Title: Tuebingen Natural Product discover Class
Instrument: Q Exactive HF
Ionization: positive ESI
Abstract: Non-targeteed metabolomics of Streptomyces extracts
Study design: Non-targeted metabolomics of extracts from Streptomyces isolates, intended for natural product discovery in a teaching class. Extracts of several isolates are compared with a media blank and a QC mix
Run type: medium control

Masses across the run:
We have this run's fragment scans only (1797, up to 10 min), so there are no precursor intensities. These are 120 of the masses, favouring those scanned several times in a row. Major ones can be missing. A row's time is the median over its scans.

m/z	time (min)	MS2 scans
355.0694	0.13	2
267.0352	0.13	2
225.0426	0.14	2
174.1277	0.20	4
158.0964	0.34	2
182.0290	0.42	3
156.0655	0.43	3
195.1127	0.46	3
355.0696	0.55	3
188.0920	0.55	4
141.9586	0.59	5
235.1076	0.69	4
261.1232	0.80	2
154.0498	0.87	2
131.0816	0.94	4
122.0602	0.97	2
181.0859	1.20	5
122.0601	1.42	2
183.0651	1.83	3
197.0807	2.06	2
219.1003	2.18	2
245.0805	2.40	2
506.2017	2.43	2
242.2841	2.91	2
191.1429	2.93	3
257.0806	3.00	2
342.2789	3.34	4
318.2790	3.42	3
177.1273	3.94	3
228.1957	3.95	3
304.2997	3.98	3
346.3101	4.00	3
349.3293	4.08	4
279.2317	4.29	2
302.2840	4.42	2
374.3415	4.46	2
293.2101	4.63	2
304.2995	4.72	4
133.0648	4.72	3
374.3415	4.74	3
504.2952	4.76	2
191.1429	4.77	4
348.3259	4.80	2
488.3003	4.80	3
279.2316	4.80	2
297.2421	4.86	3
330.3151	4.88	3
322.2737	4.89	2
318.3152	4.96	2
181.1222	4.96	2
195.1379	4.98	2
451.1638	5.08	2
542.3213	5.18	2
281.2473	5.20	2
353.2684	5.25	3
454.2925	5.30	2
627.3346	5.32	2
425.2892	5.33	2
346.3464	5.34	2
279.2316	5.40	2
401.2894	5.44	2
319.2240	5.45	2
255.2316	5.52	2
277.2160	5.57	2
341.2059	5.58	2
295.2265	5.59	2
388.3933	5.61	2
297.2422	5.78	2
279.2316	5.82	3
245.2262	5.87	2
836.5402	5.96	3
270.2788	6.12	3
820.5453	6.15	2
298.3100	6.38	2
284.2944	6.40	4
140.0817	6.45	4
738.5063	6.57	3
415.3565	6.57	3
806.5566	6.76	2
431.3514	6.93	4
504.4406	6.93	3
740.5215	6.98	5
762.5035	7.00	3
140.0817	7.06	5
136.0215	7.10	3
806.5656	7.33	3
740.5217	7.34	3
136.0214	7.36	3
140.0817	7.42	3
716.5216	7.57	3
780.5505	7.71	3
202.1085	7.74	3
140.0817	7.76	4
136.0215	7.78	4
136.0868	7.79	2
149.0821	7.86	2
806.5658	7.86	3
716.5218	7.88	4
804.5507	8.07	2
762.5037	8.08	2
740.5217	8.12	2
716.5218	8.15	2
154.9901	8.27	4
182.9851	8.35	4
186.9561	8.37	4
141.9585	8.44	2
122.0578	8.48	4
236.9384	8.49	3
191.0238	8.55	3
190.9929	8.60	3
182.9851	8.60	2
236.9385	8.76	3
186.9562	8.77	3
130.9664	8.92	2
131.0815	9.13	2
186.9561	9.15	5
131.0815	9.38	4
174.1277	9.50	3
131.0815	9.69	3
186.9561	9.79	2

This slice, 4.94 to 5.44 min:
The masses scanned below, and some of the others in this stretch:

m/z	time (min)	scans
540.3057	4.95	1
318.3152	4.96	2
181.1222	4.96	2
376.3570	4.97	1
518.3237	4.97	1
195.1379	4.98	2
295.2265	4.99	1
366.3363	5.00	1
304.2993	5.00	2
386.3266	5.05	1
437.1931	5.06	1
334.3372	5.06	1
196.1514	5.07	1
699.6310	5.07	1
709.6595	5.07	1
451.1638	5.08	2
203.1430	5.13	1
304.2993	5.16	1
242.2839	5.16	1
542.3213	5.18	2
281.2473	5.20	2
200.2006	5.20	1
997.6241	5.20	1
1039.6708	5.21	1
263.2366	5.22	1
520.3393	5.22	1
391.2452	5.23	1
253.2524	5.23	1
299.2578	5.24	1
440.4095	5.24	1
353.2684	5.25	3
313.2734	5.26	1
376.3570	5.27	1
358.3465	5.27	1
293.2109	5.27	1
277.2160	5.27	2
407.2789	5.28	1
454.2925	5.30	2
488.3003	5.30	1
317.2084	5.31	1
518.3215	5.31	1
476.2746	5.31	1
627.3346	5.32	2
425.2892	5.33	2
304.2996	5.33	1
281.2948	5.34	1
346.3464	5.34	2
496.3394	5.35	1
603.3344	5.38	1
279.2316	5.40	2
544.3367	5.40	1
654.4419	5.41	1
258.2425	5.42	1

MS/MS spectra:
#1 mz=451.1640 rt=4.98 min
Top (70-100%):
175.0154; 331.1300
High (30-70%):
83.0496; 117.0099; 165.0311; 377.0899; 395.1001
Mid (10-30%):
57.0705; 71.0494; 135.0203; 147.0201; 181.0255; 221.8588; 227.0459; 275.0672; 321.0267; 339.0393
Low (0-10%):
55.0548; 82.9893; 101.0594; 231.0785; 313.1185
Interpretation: Tentative composition C19H33O8P2+.
Assigned peaks:
- 339.0393: C11H17O8P2+
- 231.0785: C10H16O4P+
- 181.0255: C5H10O5P+
- 175.0154: C6H8O4P+
- 165.0311: C5H10O4P+
- 147.0201: C5H8O3P+
- 135.0203: C4H8O3P+
- 101.0594: C5H9O2+
- 83.0496: C5H7O+
- 82.9893: H4O3P+
- 71.0494: C4H7O+
- 57.0705: C4H9+
- 55.0548: C4H7+

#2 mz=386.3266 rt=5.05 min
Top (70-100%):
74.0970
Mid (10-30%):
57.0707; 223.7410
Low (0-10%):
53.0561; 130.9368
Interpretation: The ion is C22H44NO4+.
Assigned peaks:
- 74.0970: C4H12N+
- 57.0707: C4H9+

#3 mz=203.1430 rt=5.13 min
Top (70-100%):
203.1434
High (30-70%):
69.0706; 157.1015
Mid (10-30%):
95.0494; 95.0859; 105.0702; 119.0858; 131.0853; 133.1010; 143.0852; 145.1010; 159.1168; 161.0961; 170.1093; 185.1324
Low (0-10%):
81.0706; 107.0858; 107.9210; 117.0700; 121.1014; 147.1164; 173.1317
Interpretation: The ion is C14H19O+. May be an in-source fragment.
Assigned peaks:
- 203.1434: C14H19O+ (precursor)
- 185.1324: C14H17+ loss of H2O
- 170.1093: C13H14+•
- 161.0961: C11H13O+ loss of C3H6
- 159.1168: C12H15+ loss of C2H4O
- 157.1015: C12H13+ loss of C2H6O
- 147.1164: C11H15+ loss of C3H4O
- 145.1010: C11H13+ loss of C3H6O
- 143.0852: C11H11+ loss of C3H8O
- 133.1010: C10H13+ loss of C4H6O
- 131.0853: C10H11+ loss of C4H8O
- 121.1014: C9H13+ loss of C5H6O
- 119.0858: C9H11+ loss of C5H8O
- 117.0700: C9H9+ loss of C5H10O
- 107.0858: C8H11+ loss of C6H8O
- 105.0702: C8H9+ loss of C6H10O
- 95.0859: C7H11+
- 95.0494: C6H7O+
- 81.0706: C6H9+
- 69.0706: C5H9+

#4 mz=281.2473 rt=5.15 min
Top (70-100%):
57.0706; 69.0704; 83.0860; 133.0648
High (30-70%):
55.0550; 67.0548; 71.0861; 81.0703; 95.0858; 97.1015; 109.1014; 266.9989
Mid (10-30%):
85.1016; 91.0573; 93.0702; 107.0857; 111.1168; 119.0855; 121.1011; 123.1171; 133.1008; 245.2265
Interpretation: The ion is C18H33O2+.
Assigned peaks:
- 245.2265: C18H29+ loss of 2 H2O
- 133.1008: C10H13+
- 123.1171: C9H15+
- 121.1011: C9H13+
- 119.0855: C9H11+
- 111.1168: C8H15+
- 109.1014: C8H13+
- 107.0857: C8H11+
- 97.1015: C7H13+
- 95.0858: C7H11+
- 93.0702: C7H9+
- 85.1016: C6H13+
- 83.0860: C6H11+
- 81.0703: C6H9+
- 71.0861: C5H11+
- 69.0704: C5H9+
- 67.0548: C5H7+
- 57.0706: C4H9+
- 55.0550: C4H7+

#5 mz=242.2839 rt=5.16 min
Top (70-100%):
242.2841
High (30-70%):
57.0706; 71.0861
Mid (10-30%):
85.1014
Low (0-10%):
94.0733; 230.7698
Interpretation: The ion is C16H36N+. Likely class: Organonitrogen compounds.
Assigned peaks:
- 242.2841: C16H36N+ (precursor)
- 85.1014: C6H13+
- 71.0861: C5H11+
- 57.0706: C4H9+

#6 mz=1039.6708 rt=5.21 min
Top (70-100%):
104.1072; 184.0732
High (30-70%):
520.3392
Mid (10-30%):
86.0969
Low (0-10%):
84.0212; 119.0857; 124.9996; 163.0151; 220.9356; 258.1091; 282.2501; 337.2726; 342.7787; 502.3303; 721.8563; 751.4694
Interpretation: Tentative composition C52H101N2O14P2+.
Assigned peaks:
- 502.3303: C26H49NO6P+
- 184.0732: C5H15NO4P+
- 124.9996: C2H6O4P+
- 104.1072: C5H14NO+
- 86.0969: C5H12N+

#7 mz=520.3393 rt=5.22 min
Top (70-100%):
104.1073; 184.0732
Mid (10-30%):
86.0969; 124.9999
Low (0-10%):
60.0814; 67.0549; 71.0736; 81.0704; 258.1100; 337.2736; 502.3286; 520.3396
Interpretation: Level 3: LPC 18:2 | C26H50NO7P | [M+H]+.
Assigned peaks:
- 520.3396: C26H51NO7P+ (precursor)
- 184.0732: C5H15NO4P+
- 124.9999: C2H6O4P+
- 104.1073: C5H14NO+
- 86.0969: C5H12N+
- 60.0814: C3H10N+

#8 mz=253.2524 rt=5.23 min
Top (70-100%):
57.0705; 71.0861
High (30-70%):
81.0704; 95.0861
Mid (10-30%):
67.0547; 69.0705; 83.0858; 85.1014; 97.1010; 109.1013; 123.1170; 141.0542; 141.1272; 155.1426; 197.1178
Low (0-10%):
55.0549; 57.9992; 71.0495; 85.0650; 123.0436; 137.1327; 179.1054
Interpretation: The ion is C17H33O+. Likely class: Fatty Acyls.
Assigned peaks:
- 155.1426: C10H19O+ loss of C7H14
- 141.1272: C9H17O+
- 137.1327: C10H17+
- 123.1170: C9H15+
- 109.1013: C8H13+
- 97.1010: C7H13+
- 95.0861: C7H11+
- 85.1014: C6H13+
- 85.0650: C5H9O+
- 83.0858: C6H11+
- 81.0704: C6H9+
- 71.0861: C5H11+
- 71.0495: C4H7O+
- 69.0705: C5H9+
- 67.0547: C5H7+
- 57.0705: C4H9+
- 55.0549: C4H7+

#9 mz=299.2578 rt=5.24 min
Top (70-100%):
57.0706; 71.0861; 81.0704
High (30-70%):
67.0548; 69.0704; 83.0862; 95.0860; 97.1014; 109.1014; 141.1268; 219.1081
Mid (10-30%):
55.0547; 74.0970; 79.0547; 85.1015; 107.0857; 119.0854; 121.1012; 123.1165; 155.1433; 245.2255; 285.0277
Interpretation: Likely formula C18H34O3 ([M+H]+, ion C18H35O3+). Likely class: Fatty Acyls.
Structure candidates for C18H34O3 [M+H]+, most likely first:
- 0.46 9-Oxooctadecanoic acid, CCCCCCCCCC(=O)CCCCCCCC(=O)O
- 0.05 10-Oxooctadecanoic acid, CCCCCCCCC(=O)CCCCCCCCC(=O)O
- 0.04 FA 18:1+1O, CCCCCCCCC1OC1CCCCCCCC(=O)O
- 0.45 other
Assigned peaks:
- 155.1433: C10H19O+
- 141.1268: C9H17O+
- 123.1165: C9H15+
- 121.1012: C9H13+
- 119.0854: C9H11+
- 109.1014: C8H13+
- 107.0857: C8H11+
- 97.1014: C7H13+
- 95.0860: C7H11+
- 85.1015: C6H13+
- 83.0862: C6H11+
- 81.0704: C6H9+
- 79.0547: C6H7+
- 71.0861: C5H11+
- 69.0704: C5H9+
- 67.0548: C5H7+
- 57.0706: C4H9+
- 55.0547: C4H7+

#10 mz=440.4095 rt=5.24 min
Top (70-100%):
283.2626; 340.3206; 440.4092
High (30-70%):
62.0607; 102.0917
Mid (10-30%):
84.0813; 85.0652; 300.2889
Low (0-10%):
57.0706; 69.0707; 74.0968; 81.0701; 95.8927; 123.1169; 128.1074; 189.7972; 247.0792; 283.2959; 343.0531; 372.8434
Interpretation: Likely formula C27H53NO3 ([M+H]+, ion C27H54NO3+).

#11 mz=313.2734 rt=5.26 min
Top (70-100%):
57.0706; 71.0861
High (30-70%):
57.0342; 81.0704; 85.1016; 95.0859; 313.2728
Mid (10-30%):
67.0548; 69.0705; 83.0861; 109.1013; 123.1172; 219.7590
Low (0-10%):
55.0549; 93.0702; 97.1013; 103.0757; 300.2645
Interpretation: The ion is C19H37O3+. Likely class: Glycerolipids. May be an in-source fragment.
Assigned peaks:
- 313.2728: C19H37O3+ (precursor)
- 123.1172: C9H15+
- 109.1013: C8H13+
- 103.0757: C5H11O2+
- 97.1013: C7H13+
- 95.0859: C7H11+
- 93.0702: C7H9+
- 85.1016: C6H13+
- 83.0861: C6H11+
- 81.0704: C6H9+
- 71.0861: C5H11+
- 69.0705: C5H9+
- 67.0548: C5H7+
- 57.0706: C4H9+
- 57.0342: C3H5O+
- 55.0549: C4H7+

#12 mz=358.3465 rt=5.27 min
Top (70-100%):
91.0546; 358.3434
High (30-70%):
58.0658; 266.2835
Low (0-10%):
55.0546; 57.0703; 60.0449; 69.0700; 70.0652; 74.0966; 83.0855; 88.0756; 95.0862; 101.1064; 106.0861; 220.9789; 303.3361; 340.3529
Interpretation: Fragments with one fitting formula: 106.0861 C4H12NO2+, 91.0546 C7H7+, 88.0756 C4H10NO+. Commonly read as 91.0546 (benzyl or tropylium), though other structures fit.

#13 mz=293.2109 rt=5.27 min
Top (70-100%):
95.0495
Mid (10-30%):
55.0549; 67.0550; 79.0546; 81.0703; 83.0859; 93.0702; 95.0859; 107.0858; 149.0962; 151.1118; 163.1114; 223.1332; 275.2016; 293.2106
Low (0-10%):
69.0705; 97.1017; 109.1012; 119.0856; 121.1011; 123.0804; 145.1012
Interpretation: The ion is C18H29O3+.
Assigned peaks:
- 293.2106: C18H29O3+ (precursor)
- 275.2016: C18H27O2+ loss of H2O
- 223.1332: C13H19O3+ loss of C5H10
- 163.1114: C11H15O+
- 151.1118: C10H15O+
- 149.0962: C10H13O+
- 145.1012: C11H13+
- 123.0804: C8H11O+
- 121.1011: C9H13+
- 119.0856: C9H11+
- 109.1012: C8H13+
- 107.0858: C8H11+
- 97.1017: C7H13+
- 95.0859: C7H11+
- 95.0495: C6H7O+
- 93.0702: C7H9+
- 83.0859: C6H11+
- 81.0703: C6H9+
- 79.0546: C6H7+
- 69.0705: C5H9+
- 67.0550: C5H7+
- 55.0549: C4H7+

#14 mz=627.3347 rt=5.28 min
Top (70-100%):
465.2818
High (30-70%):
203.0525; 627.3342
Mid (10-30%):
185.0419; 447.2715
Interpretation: Likely formula C30H52O12 ([M+Na]+, ion C30H52NaO12+).
Structure candidates for C30H52O12 [M+Na]+, most likely first:
- 0.17 CCCCCC=CCC=CCCCCCCCC(=O)OCC1(OC2OC(CO)C(O)C(O)C2O)OC(CO)C(O)C1O
- 0.05 CCCCCC=CCC=CCCCCCCCC(=O)OCC1OC(CO)(OC2OC(CO)C(O)C(O)C2O)C(O)C1O
- 0.04 CCCCCC=CCC=CCCCCCCCC(=O)C1(O)C(O)C(CO)OC(OC2(CO)OC(CO)C(O)C2O)C1O
- 0.04 CCCCCC=CCC=CCCCCCCCC(=O)OCC1OC(OC2(CO)OC(CO)C(O)C2O)C(O)C(O)C1O
- 0.03 CCCCCC=CCC=CCCCCCCCC(=O)OC1C(O)C(CO)OC1(CO)OC1OC(CO)C(O)C(O)C1O
- 0.67 other
Assigned peaks:
- 627.3342: C30H52NaO12+ (precursor)
- 465.2818: C24H42NaO7+
- 447.2715: C24H40NaO6+
- 203.0525: C6H12NaO6+
- 185.0419: C6H10NaO5+

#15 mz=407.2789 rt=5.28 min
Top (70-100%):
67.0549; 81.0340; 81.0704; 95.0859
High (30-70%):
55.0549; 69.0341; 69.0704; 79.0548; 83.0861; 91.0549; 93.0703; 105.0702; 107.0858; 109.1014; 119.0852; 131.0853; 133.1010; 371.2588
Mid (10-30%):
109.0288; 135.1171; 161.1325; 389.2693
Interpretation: The ion is C24H39O5+.
Assigned peaks:
- 389.2693: C24H37O4+ loss of H2O
- 371.2588: C24H35O3+ loss of 2 H2O
- 161.1325: C12H17+
- 135.1171: C10H15+
- 133.1010: C10H13+
- 131.0853: C10H11+
- 119.0852: C9H11+
- 109.1014: C8H13+
- 109.0288: C6H5O2+
- 107.0858: C8H11+
- 105.0702: C8H9+
- 95.0859: C7H11+
- 93.0703: C7H9+
- 91.0549: C7H7+
- 83.0861: C6H11+
- 81.0704: C6H9+
- 81.0340: C5H5O+
- 79.0548: C6H7+
- 69.0704: C5H9+
- 69.0341: C4H5O+
- 67.0549: C5H7+
- 55.0549: C4H7+

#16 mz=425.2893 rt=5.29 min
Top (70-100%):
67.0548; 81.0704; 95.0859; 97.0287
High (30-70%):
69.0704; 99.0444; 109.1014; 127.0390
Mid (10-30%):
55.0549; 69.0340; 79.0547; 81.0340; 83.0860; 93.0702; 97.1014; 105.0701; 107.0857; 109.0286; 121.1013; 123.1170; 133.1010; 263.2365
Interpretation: The ion is C24H41O6+.
Assigned peaks:
- 263.2365: C18H31O+
- 133.1010: C10H13+
- 127.0390: C6H7O3+
- 123.1170: C9H15+
- 121.1013: C9H13+
- 109.1014: C8H13+
- 109.0286: C6H5O2+
- 107.0857: C8H11+
- 105.0701: C8H9+
- 99.0444: C5H7O2+
- 97.1014: C7H13+
- 97.0287: C5H5O2+
- 95.0859: C7H11+
- 93.0702: C7H9+
- 83.0860: C6H11+
- 81.0704: C6H9+
- 81.0340: C5H5O+
- 79.0547: C6H7+
- 69.0704: C5H9+
- 69.0340: C4H5O+
- 67.0548: C5H7+
- 55.0549: C4H7+

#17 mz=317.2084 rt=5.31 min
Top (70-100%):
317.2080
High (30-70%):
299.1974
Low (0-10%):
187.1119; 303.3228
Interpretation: The ion is C18H30NaO3+. This ion alone may not settle the call.

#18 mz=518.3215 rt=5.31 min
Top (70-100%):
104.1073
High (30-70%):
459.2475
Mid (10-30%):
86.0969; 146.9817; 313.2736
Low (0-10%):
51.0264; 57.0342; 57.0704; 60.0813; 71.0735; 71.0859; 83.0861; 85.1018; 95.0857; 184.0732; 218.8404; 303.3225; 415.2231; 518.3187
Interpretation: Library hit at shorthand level: LPC 16:0 | C24H50NO7P | [M+Na]+. Branching and the place of the chain on the backbone are not determined. Compound class: lysophosphatidylcholine.
Assigned peaks:
- 518.3187: C24H50NNaO7P+ (precursor)
- 415.2231: C19H37NaO6P+
- 313.2736: C19H37O3+
- 146.9817: C2H5NaO4P+
- 104.1073: C5H14NO+
- 95.0857: C7H11+
- 86.0969: C5H12N+
- 85.1018: C6H13+
- 83.0861: C6H11+

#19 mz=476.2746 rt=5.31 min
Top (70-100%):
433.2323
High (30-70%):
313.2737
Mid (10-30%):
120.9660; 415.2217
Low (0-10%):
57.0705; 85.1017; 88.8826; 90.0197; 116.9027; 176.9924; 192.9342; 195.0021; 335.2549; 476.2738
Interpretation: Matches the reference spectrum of LPE 16:0: C21H44NO7P, ion [M+Na]+. Belongs to lysophosphatidylethanolamine.
Assigned peaks:
- 476.2738: C21H44NNaO7P+ (precursor)
- 433.2323: C19H39NaO7P+ loss of C2H5N
- 415.2217: C19H37NaO6P+ loss of C2H7NO
- 313.2737: C19H37O3+
- 176.9924: C3H7NaO5P+

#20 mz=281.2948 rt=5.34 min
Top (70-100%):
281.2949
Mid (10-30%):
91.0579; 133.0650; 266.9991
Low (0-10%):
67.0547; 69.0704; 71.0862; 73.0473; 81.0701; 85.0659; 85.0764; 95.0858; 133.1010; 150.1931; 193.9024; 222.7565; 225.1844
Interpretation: Fragments with one fitting formula: 95.0858 C7H11+, 85.0764 C4H9N2+, 81.0701 C6H9+, 69.0704 C5H9+, 67.0547 C5H7+.

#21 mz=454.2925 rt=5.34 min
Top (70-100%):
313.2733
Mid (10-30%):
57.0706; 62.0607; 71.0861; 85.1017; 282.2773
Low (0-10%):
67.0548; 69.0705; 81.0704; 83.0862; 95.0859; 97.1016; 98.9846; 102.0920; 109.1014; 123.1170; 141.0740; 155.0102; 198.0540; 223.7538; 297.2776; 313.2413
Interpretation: Appears at about the same time as scan 19, and together they fit one molecule, C21H44NO7P, as [M+Na]+ there and [M+H]+ here. Lipid: LPE 16:0 (C21H44NO7P, [M+H]+).
Assigned peaks:
- 313.2733: C19H37O3+
- 155.0102: C3H8O5P+
- 95.0859: C7H11+
- 85.1017: C6H13+
- 83.0862: C6H11+
- 81.0704: C6H9+
- 71.0861: C5H11+
- 62.0607: C2H8NO+
- 57.0706: C4H9+

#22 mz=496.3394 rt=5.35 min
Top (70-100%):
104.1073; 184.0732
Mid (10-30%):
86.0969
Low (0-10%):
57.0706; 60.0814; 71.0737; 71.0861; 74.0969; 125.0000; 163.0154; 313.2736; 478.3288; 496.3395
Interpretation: Comes out with scan 18, and the two masses fit one molecule, C24H50NO7P, as [M+Na]+ there and [M+H]+ here. [M+H]+ of LPC 16:0, C24H50NO7P (rule-based lipid annotation). Branching and the place of the chain on the backbone are not determined.
Assigned peaks:
- 496.3395: C24H51NO7P+ (precursor)
- 478.3288: C24H49NO6P+ loss of H2O
- 184.0732: C5H15NO4P+
- 125.0000: C2H6O4P+
- 104.1073: C5H14NO+
- 86.0969: C5H12N+
- 60.0814: C3H10N+

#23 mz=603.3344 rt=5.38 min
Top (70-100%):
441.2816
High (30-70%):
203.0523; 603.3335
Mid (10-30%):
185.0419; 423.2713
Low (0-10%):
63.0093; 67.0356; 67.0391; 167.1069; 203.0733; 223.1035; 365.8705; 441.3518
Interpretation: Likely formula C28H52O12 ([M+Na]+, ion C28H52NaO12+).

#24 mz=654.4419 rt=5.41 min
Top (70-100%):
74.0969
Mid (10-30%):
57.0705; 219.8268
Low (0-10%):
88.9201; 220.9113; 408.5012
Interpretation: Fragments with one fitting formula: 74.0969 C4H12N+. Candidate ion formulas, none certain: C32H64NO12+ 0.14.

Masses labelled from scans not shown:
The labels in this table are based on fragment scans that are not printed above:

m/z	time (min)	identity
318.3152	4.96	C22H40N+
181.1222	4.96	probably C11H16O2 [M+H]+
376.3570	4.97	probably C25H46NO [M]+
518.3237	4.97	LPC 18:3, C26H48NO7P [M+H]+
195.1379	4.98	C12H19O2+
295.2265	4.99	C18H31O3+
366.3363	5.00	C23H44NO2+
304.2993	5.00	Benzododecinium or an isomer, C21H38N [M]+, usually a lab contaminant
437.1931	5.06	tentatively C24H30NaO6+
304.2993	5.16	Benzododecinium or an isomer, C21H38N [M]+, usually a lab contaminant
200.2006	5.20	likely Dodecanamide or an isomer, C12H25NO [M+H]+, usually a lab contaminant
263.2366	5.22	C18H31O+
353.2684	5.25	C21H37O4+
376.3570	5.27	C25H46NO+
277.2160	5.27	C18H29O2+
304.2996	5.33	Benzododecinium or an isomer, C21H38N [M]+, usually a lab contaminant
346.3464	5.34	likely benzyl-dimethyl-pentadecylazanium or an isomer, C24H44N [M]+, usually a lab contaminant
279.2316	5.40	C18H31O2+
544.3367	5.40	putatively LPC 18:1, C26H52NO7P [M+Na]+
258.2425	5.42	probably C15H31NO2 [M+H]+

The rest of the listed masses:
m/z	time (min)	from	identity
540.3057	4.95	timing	probably [M+Na]+ of the molecule that gives 518.3237 (LPC 18:3)
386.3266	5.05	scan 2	C22H44NO4+
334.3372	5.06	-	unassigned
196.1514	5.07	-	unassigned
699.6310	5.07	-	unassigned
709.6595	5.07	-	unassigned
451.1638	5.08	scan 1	tentatively C19H33O8P2+
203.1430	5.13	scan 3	C14H19O+
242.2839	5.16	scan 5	C16H36N+
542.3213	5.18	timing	probably [M+Na]+ of the molecule that gives 520.3393 (LPC 18:2)
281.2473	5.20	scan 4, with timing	probably [M+H-H2O]+ of the molecule that gives 299.2578 (C18H34O3)
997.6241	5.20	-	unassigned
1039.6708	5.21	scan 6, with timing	probably [2M+H]+ of the molecule that gives 520.3393 (LPC 18:2)
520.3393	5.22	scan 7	LPC 18:2, C26H50NO7P [M+H]+
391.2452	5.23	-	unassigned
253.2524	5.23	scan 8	C17H33O+
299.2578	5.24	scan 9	probably C18H34O3 [M+H]+
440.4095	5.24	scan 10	probably C27H53NO3 [M+H]+
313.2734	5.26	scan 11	C19H37O3+
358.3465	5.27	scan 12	unassigned
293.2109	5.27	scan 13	C18H29O3+
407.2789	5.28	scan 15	C24H39O5+
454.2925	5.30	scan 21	LPE 16:0, C21H44NO7P [M+H]+
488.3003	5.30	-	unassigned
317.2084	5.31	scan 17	probably C18H30NaO3+
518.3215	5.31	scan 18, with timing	probably [M+Na]+ of the molecule that gives 496.3394 (LPC 16:0)
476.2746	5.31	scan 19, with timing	probably [M+Na]+ of the molecule that gives 454.2925 (LPE 16:0)
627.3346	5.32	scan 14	probably C30H52O12 [M+Na]+
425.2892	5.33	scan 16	C24H41O6+
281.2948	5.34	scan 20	unassigned
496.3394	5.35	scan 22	LPC 16:0, C24H50NO7P [M+H]+
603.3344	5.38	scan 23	probably C28H52O12 [M+Na]+
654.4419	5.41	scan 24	unassigned

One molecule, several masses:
- At 4.97 min, 2 masses probably come from one molecule, LPC 18:3 (C26H48NO7P): 518.3237 [M+H]+ and 540.3057 [M+Na]+.
- At 5.22 min, 3 masses probably come from one molecule, LPC 18:2 (C26H50NO7P): 520.3393 [M+H]+, 542.3213 [M+Na]+ and 1039.6708 [2M+H]+.
- At 5.24 min, 2 masses probably come from one molecule, C18H34O3: 299.2578 [M+H]+ and 281.2473 [M+H-H2O]+.
- At 5.30 min, 2 masses probably come from one molecule, LPE 16:0 (C21H44NO7P): 454.2925 [M+H]+ and 476.2746 [M+Na]+.
- At 5.35 min, 2 masses probably come from one molecule, LPC 16:0 (C24H50NO7P): 496.3394 [M+H]+ and 518.3215 [M+Na]+.